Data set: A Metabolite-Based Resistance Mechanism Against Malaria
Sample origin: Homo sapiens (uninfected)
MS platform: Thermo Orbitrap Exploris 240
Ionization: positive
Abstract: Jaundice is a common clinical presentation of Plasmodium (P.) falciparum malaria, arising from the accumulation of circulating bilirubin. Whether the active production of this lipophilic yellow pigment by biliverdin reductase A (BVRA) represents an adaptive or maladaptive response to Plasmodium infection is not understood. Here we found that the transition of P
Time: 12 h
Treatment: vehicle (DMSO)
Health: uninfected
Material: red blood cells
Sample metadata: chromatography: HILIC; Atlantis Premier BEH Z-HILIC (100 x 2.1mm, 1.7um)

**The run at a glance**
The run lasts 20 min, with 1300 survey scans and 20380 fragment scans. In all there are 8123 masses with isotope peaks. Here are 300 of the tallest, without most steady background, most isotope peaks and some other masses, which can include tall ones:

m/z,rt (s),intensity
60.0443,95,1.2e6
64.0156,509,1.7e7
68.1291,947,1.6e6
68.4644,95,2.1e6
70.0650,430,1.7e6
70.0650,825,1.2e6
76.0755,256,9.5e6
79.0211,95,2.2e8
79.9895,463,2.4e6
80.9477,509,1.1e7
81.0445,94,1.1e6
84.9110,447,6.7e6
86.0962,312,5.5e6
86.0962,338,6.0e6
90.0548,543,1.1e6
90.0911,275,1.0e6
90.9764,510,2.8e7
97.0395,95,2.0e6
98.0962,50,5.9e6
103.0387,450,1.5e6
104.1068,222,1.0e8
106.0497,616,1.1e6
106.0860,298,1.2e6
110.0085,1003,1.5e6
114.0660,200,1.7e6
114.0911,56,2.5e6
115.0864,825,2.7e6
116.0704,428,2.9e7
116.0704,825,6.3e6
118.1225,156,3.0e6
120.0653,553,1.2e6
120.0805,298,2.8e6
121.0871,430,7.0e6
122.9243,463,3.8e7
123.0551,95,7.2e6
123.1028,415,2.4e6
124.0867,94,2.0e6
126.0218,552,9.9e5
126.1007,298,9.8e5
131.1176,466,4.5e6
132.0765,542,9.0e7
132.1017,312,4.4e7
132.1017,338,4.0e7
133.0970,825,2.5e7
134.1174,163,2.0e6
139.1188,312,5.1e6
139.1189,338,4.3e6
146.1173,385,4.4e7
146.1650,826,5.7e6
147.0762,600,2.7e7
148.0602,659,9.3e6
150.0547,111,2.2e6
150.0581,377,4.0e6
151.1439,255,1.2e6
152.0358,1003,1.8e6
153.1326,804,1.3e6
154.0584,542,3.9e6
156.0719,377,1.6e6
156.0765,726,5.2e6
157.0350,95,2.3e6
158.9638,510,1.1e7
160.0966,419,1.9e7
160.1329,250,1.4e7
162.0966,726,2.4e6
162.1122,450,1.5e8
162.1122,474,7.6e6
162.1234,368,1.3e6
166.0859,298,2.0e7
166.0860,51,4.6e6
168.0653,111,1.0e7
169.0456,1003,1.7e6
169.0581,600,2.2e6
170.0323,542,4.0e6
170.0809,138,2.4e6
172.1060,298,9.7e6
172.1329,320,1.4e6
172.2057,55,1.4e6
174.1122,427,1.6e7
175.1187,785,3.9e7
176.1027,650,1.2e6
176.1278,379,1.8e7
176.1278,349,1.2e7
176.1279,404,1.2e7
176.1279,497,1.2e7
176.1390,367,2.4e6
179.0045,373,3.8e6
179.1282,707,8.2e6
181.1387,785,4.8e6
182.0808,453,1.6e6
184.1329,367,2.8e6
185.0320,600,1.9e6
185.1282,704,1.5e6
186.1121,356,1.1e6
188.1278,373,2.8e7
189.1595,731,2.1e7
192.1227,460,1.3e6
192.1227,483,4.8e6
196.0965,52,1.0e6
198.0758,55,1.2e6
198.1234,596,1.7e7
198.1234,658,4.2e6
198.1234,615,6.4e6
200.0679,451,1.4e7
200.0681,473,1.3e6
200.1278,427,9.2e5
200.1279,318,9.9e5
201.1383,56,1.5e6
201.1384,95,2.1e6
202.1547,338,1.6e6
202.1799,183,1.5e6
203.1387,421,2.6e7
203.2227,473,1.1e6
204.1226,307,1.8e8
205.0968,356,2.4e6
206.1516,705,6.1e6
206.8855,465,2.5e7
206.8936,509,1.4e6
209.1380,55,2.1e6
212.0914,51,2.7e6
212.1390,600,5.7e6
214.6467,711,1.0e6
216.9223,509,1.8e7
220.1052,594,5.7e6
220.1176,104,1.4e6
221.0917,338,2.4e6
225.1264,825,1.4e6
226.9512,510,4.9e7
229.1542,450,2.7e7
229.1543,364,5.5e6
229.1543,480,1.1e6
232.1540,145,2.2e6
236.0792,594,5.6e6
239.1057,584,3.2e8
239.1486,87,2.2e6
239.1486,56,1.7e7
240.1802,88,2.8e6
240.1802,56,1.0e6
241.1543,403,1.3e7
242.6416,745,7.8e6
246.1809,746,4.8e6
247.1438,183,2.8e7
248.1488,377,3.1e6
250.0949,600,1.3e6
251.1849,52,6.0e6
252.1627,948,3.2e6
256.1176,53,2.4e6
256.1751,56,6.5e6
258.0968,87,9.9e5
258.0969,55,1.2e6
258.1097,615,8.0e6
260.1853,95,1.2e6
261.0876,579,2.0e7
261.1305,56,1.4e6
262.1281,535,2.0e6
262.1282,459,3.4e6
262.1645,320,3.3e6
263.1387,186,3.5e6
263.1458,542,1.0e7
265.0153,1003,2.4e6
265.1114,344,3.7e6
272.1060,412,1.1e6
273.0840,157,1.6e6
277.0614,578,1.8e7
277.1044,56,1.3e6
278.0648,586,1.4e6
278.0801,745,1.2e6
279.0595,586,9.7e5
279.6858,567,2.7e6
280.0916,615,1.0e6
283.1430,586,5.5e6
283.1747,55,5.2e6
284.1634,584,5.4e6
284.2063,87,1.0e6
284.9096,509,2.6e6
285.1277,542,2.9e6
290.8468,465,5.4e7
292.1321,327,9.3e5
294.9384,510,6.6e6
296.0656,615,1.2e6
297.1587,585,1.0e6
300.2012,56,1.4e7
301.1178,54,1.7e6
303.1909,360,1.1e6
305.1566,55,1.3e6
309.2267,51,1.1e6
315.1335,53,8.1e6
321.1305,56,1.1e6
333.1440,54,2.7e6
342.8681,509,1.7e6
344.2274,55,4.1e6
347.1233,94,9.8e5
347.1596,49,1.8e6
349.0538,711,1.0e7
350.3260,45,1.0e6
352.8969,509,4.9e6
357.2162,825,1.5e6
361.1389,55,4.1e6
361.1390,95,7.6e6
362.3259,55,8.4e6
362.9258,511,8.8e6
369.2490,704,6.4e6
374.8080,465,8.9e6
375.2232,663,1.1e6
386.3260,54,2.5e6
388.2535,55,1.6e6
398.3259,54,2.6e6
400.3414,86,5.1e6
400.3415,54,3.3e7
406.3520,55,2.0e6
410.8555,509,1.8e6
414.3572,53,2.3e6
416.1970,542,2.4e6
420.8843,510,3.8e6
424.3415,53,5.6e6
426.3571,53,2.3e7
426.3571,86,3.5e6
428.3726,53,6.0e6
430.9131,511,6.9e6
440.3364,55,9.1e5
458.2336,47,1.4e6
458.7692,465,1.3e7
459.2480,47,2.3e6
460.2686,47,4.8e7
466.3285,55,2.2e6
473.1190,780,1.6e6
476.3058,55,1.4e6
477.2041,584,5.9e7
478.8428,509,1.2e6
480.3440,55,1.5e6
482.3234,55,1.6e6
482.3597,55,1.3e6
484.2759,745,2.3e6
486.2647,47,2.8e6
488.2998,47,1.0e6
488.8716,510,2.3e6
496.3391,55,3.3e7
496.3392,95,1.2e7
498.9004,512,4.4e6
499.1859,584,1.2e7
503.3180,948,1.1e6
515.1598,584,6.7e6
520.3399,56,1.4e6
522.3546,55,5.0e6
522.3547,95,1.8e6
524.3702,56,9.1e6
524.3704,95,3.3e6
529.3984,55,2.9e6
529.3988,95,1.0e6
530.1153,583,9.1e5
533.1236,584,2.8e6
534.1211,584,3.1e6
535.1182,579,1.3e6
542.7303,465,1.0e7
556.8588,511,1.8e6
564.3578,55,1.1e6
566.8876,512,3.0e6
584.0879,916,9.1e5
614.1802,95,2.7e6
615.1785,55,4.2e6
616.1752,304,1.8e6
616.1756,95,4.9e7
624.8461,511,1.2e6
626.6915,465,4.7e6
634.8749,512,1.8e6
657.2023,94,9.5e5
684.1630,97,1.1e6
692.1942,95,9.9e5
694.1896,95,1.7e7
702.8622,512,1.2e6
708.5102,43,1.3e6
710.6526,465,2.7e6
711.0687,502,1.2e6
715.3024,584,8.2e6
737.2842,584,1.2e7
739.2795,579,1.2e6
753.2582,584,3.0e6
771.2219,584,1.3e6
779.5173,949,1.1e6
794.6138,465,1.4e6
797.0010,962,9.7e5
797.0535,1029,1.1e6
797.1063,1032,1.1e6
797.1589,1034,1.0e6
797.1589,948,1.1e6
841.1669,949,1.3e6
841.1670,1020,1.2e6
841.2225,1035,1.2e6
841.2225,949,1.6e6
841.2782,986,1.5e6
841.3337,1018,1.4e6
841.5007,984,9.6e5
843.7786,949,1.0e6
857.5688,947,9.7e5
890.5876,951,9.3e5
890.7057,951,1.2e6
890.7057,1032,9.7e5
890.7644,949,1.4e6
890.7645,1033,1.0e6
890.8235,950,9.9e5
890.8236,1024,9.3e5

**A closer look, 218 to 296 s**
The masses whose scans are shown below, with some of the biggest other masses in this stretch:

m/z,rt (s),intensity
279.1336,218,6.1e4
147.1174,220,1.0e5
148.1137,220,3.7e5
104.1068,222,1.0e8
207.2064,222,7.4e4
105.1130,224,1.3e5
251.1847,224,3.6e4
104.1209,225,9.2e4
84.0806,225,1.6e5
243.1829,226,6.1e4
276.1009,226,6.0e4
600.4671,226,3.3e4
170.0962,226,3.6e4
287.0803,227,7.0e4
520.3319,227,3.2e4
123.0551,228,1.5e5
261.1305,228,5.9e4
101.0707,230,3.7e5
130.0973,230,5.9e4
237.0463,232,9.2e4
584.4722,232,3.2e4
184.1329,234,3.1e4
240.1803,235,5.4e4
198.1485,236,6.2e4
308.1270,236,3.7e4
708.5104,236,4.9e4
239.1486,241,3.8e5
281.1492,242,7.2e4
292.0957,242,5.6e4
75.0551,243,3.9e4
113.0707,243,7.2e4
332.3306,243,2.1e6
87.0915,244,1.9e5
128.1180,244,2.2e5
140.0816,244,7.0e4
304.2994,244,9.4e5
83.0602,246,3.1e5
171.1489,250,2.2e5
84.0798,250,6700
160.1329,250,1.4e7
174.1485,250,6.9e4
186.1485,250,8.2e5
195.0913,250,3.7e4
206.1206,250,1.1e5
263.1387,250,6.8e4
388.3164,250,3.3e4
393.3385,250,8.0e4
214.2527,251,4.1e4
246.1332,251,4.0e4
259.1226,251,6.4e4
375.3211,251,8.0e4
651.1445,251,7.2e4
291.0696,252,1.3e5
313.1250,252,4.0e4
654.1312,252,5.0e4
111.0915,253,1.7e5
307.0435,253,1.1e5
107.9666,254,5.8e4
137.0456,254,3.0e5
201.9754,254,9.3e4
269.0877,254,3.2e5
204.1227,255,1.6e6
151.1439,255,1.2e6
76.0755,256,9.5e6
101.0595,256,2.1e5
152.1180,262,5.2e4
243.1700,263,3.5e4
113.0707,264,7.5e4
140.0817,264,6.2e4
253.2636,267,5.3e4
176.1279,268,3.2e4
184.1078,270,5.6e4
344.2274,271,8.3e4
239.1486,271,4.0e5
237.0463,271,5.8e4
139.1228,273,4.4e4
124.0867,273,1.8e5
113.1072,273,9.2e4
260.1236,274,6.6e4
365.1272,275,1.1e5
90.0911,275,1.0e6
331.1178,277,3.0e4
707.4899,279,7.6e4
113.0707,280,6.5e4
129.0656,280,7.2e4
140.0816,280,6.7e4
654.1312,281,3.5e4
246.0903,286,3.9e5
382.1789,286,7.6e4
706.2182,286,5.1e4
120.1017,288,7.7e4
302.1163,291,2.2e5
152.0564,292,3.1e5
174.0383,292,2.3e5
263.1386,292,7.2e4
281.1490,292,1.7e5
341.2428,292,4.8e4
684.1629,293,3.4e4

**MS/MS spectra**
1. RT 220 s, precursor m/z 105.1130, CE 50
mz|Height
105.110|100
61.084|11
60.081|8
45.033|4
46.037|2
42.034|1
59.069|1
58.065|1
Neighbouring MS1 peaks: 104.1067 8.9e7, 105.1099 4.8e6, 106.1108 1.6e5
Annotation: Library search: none. Formula: undetermined. The spectrum may be mixed.

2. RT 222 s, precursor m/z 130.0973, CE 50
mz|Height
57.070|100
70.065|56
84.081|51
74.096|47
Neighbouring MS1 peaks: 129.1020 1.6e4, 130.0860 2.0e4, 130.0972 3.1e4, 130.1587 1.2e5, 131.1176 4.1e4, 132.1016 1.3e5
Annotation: Likely formula C5H11N3O ([M+H]+, ion C5H12N3O+). Confidence 0.77. The spectrum may be mixed.
Peaks:
57.070: C4H9+ loss of CH3N3O
70.065: C4H8N+ loss of CH4N2O
74.096: C4H12N+ loss of CN2O

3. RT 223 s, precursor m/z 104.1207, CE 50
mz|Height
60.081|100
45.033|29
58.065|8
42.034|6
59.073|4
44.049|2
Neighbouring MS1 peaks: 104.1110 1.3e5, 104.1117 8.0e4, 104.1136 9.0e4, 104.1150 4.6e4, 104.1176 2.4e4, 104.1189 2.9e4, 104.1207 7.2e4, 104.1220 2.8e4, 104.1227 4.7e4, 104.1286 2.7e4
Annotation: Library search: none. Formula: undetermined. The spectrum may be mixed.

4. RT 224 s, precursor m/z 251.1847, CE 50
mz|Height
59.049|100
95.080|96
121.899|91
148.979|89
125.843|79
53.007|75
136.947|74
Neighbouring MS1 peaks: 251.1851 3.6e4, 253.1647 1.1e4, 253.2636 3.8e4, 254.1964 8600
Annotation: Tentative composition C12H27O5+. This scan alone may not settle the call. Some main peaks are unassigned, so the spectrum may be mixed.

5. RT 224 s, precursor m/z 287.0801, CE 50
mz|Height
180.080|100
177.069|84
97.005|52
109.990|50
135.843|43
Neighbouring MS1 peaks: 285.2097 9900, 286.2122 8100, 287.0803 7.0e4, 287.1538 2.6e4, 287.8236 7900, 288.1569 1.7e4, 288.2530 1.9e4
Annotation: Tentative composition C9H21O6P2+. This scan alone may not settle the call. Some main peaks are unassigned, so the spectrum may be mixed.

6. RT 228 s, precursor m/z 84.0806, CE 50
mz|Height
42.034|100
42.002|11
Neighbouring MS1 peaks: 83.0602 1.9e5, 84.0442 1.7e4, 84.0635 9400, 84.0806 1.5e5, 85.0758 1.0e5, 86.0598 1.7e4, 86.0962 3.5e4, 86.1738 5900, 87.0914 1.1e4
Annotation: Composition C5H10N+; not identified further. This scan alone may not settle the call. Confidence 0.98.
Peaks:
42.034: C2H4N+ loss of C3H6

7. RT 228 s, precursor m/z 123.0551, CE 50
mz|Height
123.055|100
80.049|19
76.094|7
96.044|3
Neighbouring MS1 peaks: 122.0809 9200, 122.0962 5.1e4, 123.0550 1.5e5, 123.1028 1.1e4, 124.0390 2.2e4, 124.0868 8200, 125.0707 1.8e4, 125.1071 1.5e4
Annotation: [M+H]+ of C6H6N2O; best candidate, uncertain: Nicotinamide, NC(=O)c1cccnc1. Confidence 0.57.
Peaks:
80.049: C5H6N+ loss of HNCO
96.044: C5H6NO+ loss of HCN
123.055: C6H7N2O+ precursor
Ranked candidates for C6H6N2O [M+H]+:
Nicotinamide, NC(=O)c1cccnc1: 0.57
Isonicotinamide, NC(=O)c1ccncc1: 0.13
not listed: 0.30

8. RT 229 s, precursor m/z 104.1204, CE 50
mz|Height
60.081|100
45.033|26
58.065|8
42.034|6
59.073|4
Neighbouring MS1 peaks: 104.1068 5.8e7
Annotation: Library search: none. Formula: undetermined. The spectrum may be mixed.

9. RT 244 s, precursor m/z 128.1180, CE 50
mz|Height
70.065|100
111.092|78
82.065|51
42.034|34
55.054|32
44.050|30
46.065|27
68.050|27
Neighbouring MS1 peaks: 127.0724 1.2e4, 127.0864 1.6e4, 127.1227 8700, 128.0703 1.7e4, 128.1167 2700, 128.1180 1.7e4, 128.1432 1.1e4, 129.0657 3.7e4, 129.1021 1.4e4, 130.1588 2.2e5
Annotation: Composition C6H14N3+; not identified further. Confidence 1.00.
Peaks:
42.034: C2H4N+ loss of C4H10N2
44.050: C2H6N+ loss of C4H8N2
46.065: C2H8N+ loss of C4H6N2
55.054: C4H7+ loss of C2H7N3
68.050: C4H6N+ loss of C2H8N2
70.065: C4H8N+ loss of C2H6N2
82.065: C5H8N+ loss of CH6N2
111.092: C6H11N2+ loss of NH3

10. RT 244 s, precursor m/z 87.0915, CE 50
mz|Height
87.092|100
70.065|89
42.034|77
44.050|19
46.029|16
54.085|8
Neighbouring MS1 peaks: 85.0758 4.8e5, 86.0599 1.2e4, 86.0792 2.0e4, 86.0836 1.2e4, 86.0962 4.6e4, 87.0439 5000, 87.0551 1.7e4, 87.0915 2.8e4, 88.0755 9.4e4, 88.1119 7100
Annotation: Likely formula C4H10N2 ([M+H]+, ion C4H11N2+). Confidence 0.98.
Peaks:
42.034: C2H4N+ loss of C2H7N
44.050: C2H6N+ loss of C2H5N
70.065: C4H8N+ loss of NH3
87.092: C4H11N2+ precursor
Ranked candidates for C4H10N2 [M+H]+:
N'-ethylethene-1,2-diamine, CCNC=CN: 0.08
Piperazine, C1CNCCN1: 0.08
N'-ethylethanimidamide, CCN=C(C)N: 0.04
not listed: 0.80

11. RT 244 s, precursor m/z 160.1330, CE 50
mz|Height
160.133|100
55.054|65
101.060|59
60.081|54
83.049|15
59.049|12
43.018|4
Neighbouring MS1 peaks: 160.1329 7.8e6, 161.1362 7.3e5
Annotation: Composition C8H18NO2+; not identified further. Confidence 1.00.
Peaks:
43.018: C2H3O+
55.054: C4H7+
59.049: C3H7O+
60.081: C3H10N+
83.049: C5H7O+
101.060: C5H9O2+ loss of C3H9N
160.133: C8H18NO2+ precursor

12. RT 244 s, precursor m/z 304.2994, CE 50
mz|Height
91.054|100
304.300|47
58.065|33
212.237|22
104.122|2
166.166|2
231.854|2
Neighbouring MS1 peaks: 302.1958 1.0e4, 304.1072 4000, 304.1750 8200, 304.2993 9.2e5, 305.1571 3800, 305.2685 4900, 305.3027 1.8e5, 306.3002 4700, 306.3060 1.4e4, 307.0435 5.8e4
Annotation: Composition C21H38N+; not identified further. Confidence 1.00.
Peaks:
58.065: C3H8N+
91.054: C7H7+
212.237: C14H30N+ loss of C7H8
304.300: C21H38N+ precursor

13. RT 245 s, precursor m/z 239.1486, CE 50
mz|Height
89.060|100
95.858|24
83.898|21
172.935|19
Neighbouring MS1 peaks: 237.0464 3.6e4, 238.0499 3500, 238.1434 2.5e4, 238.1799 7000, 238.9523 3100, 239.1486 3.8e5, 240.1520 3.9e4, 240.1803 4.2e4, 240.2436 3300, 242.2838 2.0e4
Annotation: Composition C10H23O6+; not identified further. Confidence 0.95.
Peaks:
89.060: C4H9O2+
Ranked candidates for C10H22O6 [M+H]+:
pentaethylene glycol, OCCOCCOCCOCCOCCO: 0.48
not listed: 0.52

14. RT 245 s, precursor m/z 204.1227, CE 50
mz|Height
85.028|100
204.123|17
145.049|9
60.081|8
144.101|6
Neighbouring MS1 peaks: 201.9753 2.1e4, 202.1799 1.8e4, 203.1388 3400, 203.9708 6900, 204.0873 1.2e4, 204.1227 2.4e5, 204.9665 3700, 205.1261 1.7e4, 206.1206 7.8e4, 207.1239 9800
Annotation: Composition C9H18NO4+; not identified further. Confidence 1.00. Likely class: Carboxylic acids and derivatives.
Peaks:
60.081: C3H10N+
85.028: C4H5O2+
144.101: C7H14NO2+ loss of C2H4O2
145.049: C6H9O4+ loss of C3H9N
204.123: C9H18NO4+ precursor

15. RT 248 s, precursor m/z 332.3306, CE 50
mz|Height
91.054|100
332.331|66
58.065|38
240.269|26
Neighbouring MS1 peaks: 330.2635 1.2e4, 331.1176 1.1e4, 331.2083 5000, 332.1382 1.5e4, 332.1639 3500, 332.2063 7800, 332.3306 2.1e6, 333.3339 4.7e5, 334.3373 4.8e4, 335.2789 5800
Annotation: [M]+ of C23H42N: Benzyl-dimethyl-tetradecylammonium, CCCCCCCCCCCCCC[N+](C)(C)Cc1ccccc1, or an isomer much like it. Confidence 0.97. Likely class: Benzene and substituted derivatives.
Peaks:
58.065: C3H8N+
91.054: C7H7+
240.269: C16H34N+ loss of C7H8
332.331: C23H42N+ precursor

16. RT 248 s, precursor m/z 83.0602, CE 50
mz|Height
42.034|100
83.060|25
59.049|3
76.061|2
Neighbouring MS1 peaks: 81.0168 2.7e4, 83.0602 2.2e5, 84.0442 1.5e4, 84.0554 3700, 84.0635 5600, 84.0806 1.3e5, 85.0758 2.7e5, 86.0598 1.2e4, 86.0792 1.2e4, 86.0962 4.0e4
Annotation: Composition C4H7N2+; not identified further. Confidence 0.99.
Peaks:
42.034: C2H4N+ loss of C2H3N
83.060: C4H7N2+ precursor

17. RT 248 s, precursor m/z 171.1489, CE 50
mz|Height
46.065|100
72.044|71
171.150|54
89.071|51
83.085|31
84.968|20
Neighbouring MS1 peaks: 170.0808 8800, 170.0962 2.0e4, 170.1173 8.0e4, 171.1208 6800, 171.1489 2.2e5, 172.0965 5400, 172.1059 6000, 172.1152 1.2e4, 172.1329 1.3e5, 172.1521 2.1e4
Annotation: 3-Cyclohexyl-1,1-dimethylurea, CN(C)C(=O)NC1CCCCC1; C9H18N2O, [M+H]+. No standard was run. Confidence 0.91. Likely class: Organic carbonic acids and derivatives.
Peaks:
46.065: C2H8N+
72.044: C3H6NO+ loss of C6H13N
83.085: C6H11+ (*C1CCCCC1)
89.071: C3H9N2O+ loss of C6H10
171.150: C9H19N2O+ precursor
Ranked candidates for C9H18N2O [M+H]+:
3-Cyclohexyl-1,1-dimethylurea, CN(C)C(=O)NC1CCCCC1: 0.91
not listed: 0.09

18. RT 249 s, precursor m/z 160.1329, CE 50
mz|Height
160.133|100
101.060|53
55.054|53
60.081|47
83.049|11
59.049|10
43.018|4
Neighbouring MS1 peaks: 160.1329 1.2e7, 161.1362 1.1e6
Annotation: Composition C8H18NO2+; not identified further. Confidence 1.00.
Peaks:
43.018: C2H3O+
55.054: C4H7+
59.049: C3H7O+
60.081: C3H10N+
83.049: C5H7O+
101.060: C5H9O2+ loss of C3H9N
160.133: C8H18NO2+ precursor

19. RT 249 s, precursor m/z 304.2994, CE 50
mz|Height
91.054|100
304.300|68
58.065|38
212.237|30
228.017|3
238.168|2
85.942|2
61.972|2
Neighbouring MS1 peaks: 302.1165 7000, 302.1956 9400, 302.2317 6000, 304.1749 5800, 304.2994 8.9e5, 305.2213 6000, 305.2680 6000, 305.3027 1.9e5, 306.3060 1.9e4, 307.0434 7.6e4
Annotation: Composition C21H38N+; not identified further. Confidence 1.00.
Peaks:
58.065: C3H8N+
91.054: C7H7+
212.237: C14H30N+ loss of C7H8
304.300: C21H38N+ precursor

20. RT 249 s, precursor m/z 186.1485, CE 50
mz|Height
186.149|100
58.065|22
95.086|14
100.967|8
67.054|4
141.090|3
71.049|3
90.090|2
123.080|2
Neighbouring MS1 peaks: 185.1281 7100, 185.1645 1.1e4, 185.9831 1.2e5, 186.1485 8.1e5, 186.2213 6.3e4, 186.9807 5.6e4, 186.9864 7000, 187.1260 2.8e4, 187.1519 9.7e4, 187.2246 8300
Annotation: Likely formula C10H19NO2 ([M+H]+, ion C10H20NO2+). Confidence 0.94.
Peaks:
58.065: C3H8N+
67.054: C5H7+
71.049: C4H7O+
95.086: C7H11+ loss of C3H9NO2
123.080: C8H11O+
141.090: C8H13O2+ loss of C2H7N
186.149: C10H20NO2+ precursor

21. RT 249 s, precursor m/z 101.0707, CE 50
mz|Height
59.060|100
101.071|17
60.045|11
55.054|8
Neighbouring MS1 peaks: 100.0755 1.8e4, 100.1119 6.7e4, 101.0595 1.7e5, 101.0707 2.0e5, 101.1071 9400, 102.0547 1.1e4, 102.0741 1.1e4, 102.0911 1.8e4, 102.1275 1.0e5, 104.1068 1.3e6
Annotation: Composition C4H9N2O+; not identified further. Confidence 0.99.
Peaks:
59.060: C2H7N2+ loss of C2H2O
60.045: C2H6NO+ loss of C2H3N
101.071: C4H9N2O+ precursor

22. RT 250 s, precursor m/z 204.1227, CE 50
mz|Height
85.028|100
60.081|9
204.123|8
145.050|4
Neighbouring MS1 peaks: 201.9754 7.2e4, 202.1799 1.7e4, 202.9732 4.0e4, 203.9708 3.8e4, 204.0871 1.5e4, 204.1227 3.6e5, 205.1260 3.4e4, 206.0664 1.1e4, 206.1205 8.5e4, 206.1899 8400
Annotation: Composition C9H18NO4+; not identified further. Confidence 1.00.
Peaks:
60.081: C3H10N+
85.028: C4H5O2+
204.123: C9H18NO4+ precursor

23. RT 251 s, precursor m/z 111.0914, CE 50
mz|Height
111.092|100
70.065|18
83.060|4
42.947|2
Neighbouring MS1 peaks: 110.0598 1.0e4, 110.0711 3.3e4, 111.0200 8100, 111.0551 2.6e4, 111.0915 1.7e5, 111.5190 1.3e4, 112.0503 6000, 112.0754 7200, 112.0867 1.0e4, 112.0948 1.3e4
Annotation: Composition C6H11N2+; not identified further. Confidence 0.99.
Peaks:
70.065: C4H8N+ loss of C2H3N
83.060: C4H7N2+ loss of C2H4
111.092: C6H11N2+ precursor

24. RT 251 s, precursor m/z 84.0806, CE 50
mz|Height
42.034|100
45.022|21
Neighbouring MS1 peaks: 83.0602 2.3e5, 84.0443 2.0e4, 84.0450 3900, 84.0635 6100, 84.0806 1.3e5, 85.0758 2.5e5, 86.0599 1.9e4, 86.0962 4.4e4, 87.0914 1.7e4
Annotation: Composition C5H10N+; not identified further. May be an in-source fragment. Confidence 0.91.
Peaks:
42.034: C2H4N+ loss of C3H6

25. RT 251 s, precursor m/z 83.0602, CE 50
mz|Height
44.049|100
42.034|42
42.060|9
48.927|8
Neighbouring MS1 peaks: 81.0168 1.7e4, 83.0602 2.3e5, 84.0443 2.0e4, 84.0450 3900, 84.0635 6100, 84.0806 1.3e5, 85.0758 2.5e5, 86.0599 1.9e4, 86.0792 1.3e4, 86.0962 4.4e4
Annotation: Composition C4H7N2+; not identified further. Confidence 0.98.
Peaks:
42.034: C2H4N+ loss of C2H3N
44.049: C2H6N+ loss of C2HN

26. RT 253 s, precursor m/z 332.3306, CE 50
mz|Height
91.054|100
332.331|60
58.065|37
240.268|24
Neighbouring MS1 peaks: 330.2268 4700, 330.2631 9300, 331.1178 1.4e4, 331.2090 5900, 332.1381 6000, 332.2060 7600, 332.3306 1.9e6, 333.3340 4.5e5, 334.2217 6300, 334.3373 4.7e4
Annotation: [M]+ of C23H42N: Benzyl-dimethyl-tetradecylammonium, CCCCCCCCCCCCCC[N+](C)(C)Cc1ccccc1, or an isomer much like it. Confidence 0.97. Likely class: Benzene and substituted derivatives.
Peaks:
58.065: C3H8N+
91.054: C7H7+
240.268: C16H34N+ loss of C7H8
332.331: C23H42N+ precursor

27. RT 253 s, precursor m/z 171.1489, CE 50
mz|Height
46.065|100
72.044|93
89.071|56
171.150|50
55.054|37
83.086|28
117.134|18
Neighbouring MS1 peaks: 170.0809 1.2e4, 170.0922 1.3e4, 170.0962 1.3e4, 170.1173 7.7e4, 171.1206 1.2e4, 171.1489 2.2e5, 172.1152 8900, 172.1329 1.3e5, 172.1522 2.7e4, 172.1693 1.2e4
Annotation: 3-Cyclohexyl-1,1-dimethylurea, CN(C)C(=O)NC1CCCCC1; C9H18N2O, [M+H]+. No standard was run. Confidence 0.92. Likely class: Organic carbonic acids and derivatives.
Peaks:
46.065: C2H8N+
55.054: C4H7+
72.044: C3H6NO+ loss of C6H13N
83.086: C6H11+ (*C1CCCCC1)
89.071: C3H9N2O+ loss of C6H10
171.150: C9H19N2O+ precursor
Ranked candidates for C9H18N2O [M+H]+:
3-Cyclohexyl-1,1-dimethylurea, CN(C)C(=O)NC1CCCCC1: 0.92
not listed: 0.08

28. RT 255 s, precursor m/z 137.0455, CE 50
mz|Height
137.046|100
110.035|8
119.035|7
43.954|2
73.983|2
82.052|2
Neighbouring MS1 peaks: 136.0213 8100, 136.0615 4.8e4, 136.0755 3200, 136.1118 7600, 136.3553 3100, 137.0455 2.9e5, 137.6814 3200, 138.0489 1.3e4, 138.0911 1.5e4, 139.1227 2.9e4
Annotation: Likely formula C5H4N4O ([M+H]+, ion C5H5N4O+). Confidence 0.93.
Peaks:
110.035: C4H4N3O+ loss of HCN
119.035: C5H3N4+ loss of H2O
137.046: C5H5N4O+ precursor
Ranked candidates for C5H4N4O [M+H]+:
Allopurinol, Oc1ncnc2n[nH]cc12: 0.43
Hypoxanthine, Oc1ncnc2nc[nH]c12: 0.13
9-hydroxypurine, On1cnc2cncnc21: 0.06
not listed: 0.38

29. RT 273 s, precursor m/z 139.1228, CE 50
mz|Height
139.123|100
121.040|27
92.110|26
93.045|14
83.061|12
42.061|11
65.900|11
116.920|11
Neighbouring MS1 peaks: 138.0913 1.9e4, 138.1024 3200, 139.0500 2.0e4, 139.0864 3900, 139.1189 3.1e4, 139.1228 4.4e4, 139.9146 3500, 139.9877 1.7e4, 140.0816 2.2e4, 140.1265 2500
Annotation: Tentative composition C8H15N2+. The spectrum may be mixed.

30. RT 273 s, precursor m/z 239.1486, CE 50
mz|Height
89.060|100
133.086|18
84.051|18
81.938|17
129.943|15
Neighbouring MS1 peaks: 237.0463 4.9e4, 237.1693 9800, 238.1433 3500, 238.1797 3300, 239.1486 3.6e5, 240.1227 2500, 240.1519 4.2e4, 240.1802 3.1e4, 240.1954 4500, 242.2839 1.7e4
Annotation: [M+H]+ of C10H22O6; best candidate, uncertain: pentaethylene glycol, OCCOCCOCCOCCOCCO. Confidence 0.59. Likely class: Organooxygen compounds.
Peaks:
89.060: C4H9O2+
133.086: C6H13O3+
Ranked candidates for C10H22O6 [M+H]+:
pentaethylene glycol, OCCOCCOCCOCCOCCO: 0.59
not listed: 0.41

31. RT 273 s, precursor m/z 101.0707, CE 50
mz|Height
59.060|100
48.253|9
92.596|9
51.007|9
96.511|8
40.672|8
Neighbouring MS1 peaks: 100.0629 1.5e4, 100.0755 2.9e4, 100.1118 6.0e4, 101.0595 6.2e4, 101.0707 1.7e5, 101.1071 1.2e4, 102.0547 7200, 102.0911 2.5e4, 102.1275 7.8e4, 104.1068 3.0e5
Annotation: Composition C4H9N2O+; not identified further. This scan alone may not settle the call. Confidence 0.97.
Peaks:
59.060: C2H7N2+ loss of C2H2O

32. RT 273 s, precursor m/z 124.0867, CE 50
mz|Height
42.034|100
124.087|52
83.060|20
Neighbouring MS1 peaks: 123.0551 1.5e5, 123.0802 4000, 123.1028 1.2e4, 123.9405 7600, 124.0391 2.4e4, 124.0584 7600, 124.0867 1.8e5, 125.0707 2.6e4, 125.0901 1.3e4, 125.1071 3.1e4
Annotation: Likely formula C6H9N3 ([M+H]+, ion C6H10N3+). Confidence 0.84.
Peaks:
42.034: C2H4N+ loss of C4H6N2
83.060: C4H7N2+ loss of C2H3N
124.087: C6H10N3+ precursor
Ranked candidates for C6H9N3 [M+H]+:
2,4,6-trimethyl-1,3,5-triazine, Cc1nc(C)nc(C)n1: 0.19
not listed: 0.81

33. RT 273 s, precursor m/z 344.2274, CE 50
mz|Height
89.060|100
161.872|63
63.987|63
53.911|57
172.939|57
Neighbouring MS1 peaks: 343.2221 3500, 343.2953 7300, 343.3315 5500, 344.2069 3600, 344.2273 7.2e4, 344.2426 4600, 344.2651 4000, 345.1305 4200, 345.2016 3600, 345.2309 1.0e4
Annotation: [M+NH4]+ of C14H30O8; best candidate, uncertain: heptaethylene glycol, OCCOCCOCCOCCOCCOCCOCCO. Some main peaks are unassigned, so the spectrum may be mixed.

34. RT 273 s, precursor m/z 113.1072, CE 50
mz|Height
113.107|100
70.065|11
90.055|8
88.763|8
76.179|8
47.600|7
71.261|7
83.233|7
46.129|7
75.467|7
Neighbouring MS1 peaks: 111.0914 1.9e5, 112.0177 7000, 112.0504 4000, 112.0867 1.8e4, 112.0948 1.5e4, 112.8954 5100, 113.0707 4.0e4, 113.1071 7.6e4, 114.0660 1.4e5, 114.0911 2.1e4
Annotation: Composition C6H13N2+; not identified further. This scan alone may not settle the call.

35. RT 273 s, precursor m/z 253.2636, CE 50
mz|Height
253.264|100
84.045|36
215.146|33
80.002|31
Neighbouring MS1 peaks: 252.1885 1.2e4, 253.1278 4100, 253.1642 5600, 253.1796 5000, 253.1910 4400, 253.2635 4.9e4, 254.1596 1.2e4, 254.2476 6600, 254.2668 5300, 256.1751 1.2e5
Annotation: Composition C16H33N2+; not identified further. This scan alone may not settle the call.

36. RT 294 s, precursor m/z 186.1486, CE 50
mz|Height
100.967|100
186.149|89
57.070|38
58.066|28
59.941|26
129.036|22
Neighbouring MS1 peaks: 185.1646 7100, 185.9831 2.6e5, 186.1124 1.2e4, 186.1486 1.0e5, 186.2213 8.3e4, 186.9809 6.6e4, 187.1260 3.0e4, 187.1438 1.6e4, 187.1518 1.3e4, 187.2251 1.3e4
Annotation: Tentative composition C10H20NO2+. The spectrum may be mixed.

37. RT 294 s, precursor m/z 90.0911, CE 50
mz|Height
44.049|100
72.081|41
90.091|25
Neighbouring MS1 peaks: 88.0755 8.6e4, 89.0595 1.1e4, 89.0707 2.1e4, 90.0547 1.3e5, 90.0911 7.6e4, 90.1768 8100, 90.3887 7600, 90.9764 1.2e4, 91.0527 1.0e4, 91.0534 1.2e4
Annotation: Likely formula C4H11NO ([M+H]+, ion C4H12NO+). Confidence 0.99. Likely class: Organonitrogen compounds.
Peaks:
44.049: C2H6N+ loss of C2H6O
72.081: C4H10N+ loss of H2O
90.091: C4H12NO+ precursor
Ranked candidates for C4H11NO [M+H]+:
2-(ethylamino)ethanol, CCNCCO: 0.27
Dimethylethanolamine, CN(C)CCO: 0.25
3-(methylamino)propan-1-ol, CNCCCO: 0.05
not listed: 0.43

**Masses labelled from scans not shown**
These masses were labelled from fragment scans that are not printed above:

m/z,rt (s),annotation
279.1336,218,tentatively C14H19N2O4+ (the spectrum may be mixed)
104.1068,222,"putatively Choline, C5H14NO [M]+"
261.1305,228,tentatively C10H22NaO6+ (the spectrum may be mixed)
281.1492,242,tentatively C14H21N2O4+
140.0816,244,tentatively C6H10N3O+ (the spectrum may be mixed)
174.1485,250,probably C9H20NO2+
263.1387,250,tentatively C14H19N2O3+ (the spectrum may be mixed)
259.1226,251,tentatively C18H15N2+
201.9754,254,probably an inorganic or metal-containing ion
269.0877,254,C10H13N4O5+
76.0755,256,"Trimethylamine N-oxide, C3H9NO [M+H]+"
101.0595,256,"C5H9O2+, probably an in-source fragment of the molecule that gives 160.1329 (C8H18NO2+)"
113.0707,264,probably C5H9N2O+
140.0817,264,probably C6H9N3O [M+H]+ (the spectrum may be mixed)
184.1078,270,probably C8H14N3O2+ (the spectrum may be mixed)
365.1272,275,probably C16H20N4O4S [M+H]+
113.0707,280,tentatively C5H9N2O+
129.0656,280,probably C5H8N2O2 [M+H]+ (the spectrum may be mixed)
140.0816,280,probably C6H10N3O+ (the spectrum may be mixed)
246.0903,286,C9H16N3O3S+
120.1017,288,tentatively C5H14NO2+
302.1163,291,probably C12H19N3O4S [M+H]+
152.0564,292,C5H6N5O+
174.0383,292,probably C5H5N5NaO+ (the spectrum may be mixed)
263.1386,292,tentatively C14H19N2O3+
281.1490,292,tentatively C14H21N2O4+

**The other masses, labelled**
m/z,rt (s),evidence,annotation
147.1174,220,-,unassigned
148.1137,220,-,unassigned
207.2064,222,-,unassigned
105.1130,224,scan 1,unassigned
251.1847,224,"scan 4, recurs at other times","tentatively C12H27O5+ (the spectrum may be mixed) (perhaps background, or a peak's tail)"
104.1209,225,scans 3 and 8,unassigned
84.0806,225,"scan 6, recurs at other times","probably C5H10N+ (perhaps background, or a peak's tail)"
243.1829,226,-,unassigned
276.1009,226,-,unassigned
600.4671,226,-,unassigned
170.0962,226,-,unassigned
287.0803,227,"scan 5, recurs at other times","tentatively C9H21O6P2+ (the spectrum may be mixed) (perhaps background, or a peak's tail)"
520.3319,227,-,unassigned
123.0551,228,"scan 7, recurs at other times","tentatively Nicotinamide, C6H6N2O [M+H]+ (perhaps background, or a peak's tail)"
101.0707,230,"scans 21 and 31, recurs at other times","C4H9N2O+ (perhaps background, or a peak's tail)"
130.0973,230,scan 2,probably C5H11N3O [M+H]+ (the spectrum may be mixed)
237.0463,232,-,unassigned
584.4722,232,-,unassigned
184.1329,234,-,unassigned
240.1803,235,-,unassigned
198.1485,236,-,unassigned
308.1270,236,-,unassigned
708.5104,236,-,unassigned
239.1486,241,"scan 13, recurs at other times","C10H23O6+ (perhaps background, or a peak's tail)"
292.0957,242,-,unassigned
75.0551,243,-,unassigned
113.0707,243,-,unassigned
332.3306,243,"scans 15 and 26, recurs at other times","Benzyl-dimethyl-tetradecylammonium or an isomer, C23H42N [M]+, usually a lab contaminant (perhaps background, or a peak's tail)"
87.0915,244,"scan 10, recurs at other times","probably C4H10N2 [M+H]+ (perhaps background, or a peak's tail)"
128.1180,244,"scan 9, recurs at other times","C6H14N3+ (perhaps background, or a peak's tail)"
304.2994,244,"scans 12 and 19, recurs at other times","C21H38N+ (perhaps background, or a peak's tail)"
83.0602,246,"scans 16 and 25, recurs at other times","C4H7N2+ (perhaps background, or a peak's tail)"
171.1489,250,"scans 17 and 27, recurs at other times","3-Cyclohexyl-1,1-dimethylurea, C9H18N2O [M+H]+ (perhaps background, or a peak's tail)"
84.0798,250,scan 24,C5H10N+
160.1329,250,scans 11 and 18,C8H18NO2+
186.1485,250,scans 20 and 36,probably C10H19NO2 [M+H]+
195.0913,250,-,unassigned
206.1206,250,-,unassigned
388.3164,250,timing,probably [2M+NH4]+ of the molecule that gives 186.1485 (C10H19NO2)
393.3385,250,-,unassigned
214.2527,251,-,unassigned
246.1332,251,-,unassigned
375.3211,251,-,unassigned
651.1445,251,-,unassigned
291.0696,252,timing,probably [M+Na]+ of the molecule that gives 269.0877 (C10H12N4O5)
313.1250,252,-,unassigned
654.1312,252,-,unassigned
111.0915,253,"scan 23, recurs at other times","C6H11N2+ (perhaps background, or a peak's tail)"
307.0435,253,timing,probably [M+K]+ of the molecule that gives 269.0877 (C10H12N4O5)
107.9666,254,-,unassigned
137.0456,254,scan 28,probably C5H4N4O [M+H]+
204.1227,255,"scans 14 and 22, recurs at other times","C9H18NO4+ (perhaps background, or a peak's tail)"
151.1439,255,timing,probably [2M+H]+ of the molecule that gives 76.0755 (Trimethylamine N-oxide)
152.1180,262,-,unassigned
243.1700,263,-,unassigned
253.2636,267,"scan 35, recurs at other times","probably C16H33N2+ (perhaps background, or a peak's tail)"
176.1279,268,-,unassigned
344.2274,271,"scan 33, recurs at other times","tentatively heptaethylene glycol, C14H30O8 [M+NH4]+ (the spectrum may be mixed), usually a lab contaminant (perhaps background, or a peak's tail)"
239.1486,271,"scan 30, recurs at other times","tentatively pentaethylene glycol, C10H22O6 [M+H]+, usually a lab contaminant (perhaps background, or a peak's tail)"
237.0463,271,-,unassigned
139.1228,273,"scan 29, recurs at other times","tentatively C8H15N2+ (the spectrum may be mixed) (perhaps background, or a peak's tail)"
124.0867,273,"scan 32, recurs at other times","probably C6H9N3 [M+H]+ (perhaps background, or a peak's tail)"
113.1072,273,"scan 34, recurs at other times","probably C6H13N2+ (perhaps background, or a peak's tail)"
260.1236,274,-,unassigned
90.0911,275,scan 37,probably C4H11NO [M+H]+
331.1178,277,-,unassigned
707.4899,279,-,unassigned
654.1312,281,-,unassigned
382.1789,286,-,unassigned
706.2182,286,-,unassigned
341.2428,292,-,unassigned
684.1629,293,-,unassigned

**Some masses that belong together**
- At 250 s, 2 masses probably come from one molecule, C10H19NO2: 186.1485 [M+H]+ and 388.3164 [2M+NH4]+.
- At 254 s, 3 masses probably come from one molecule, C10H12N4O5: 269.0877 [M+H]+, 291.0696 [M+Na]+ and 307.0435 [M+K]+.
- At 256 s, 2 masses probably come from one molecule, Trimethylamine N-oxide (C3H9NO): 76.0755 [M+H]+ and 151.1439 [2M+H]+.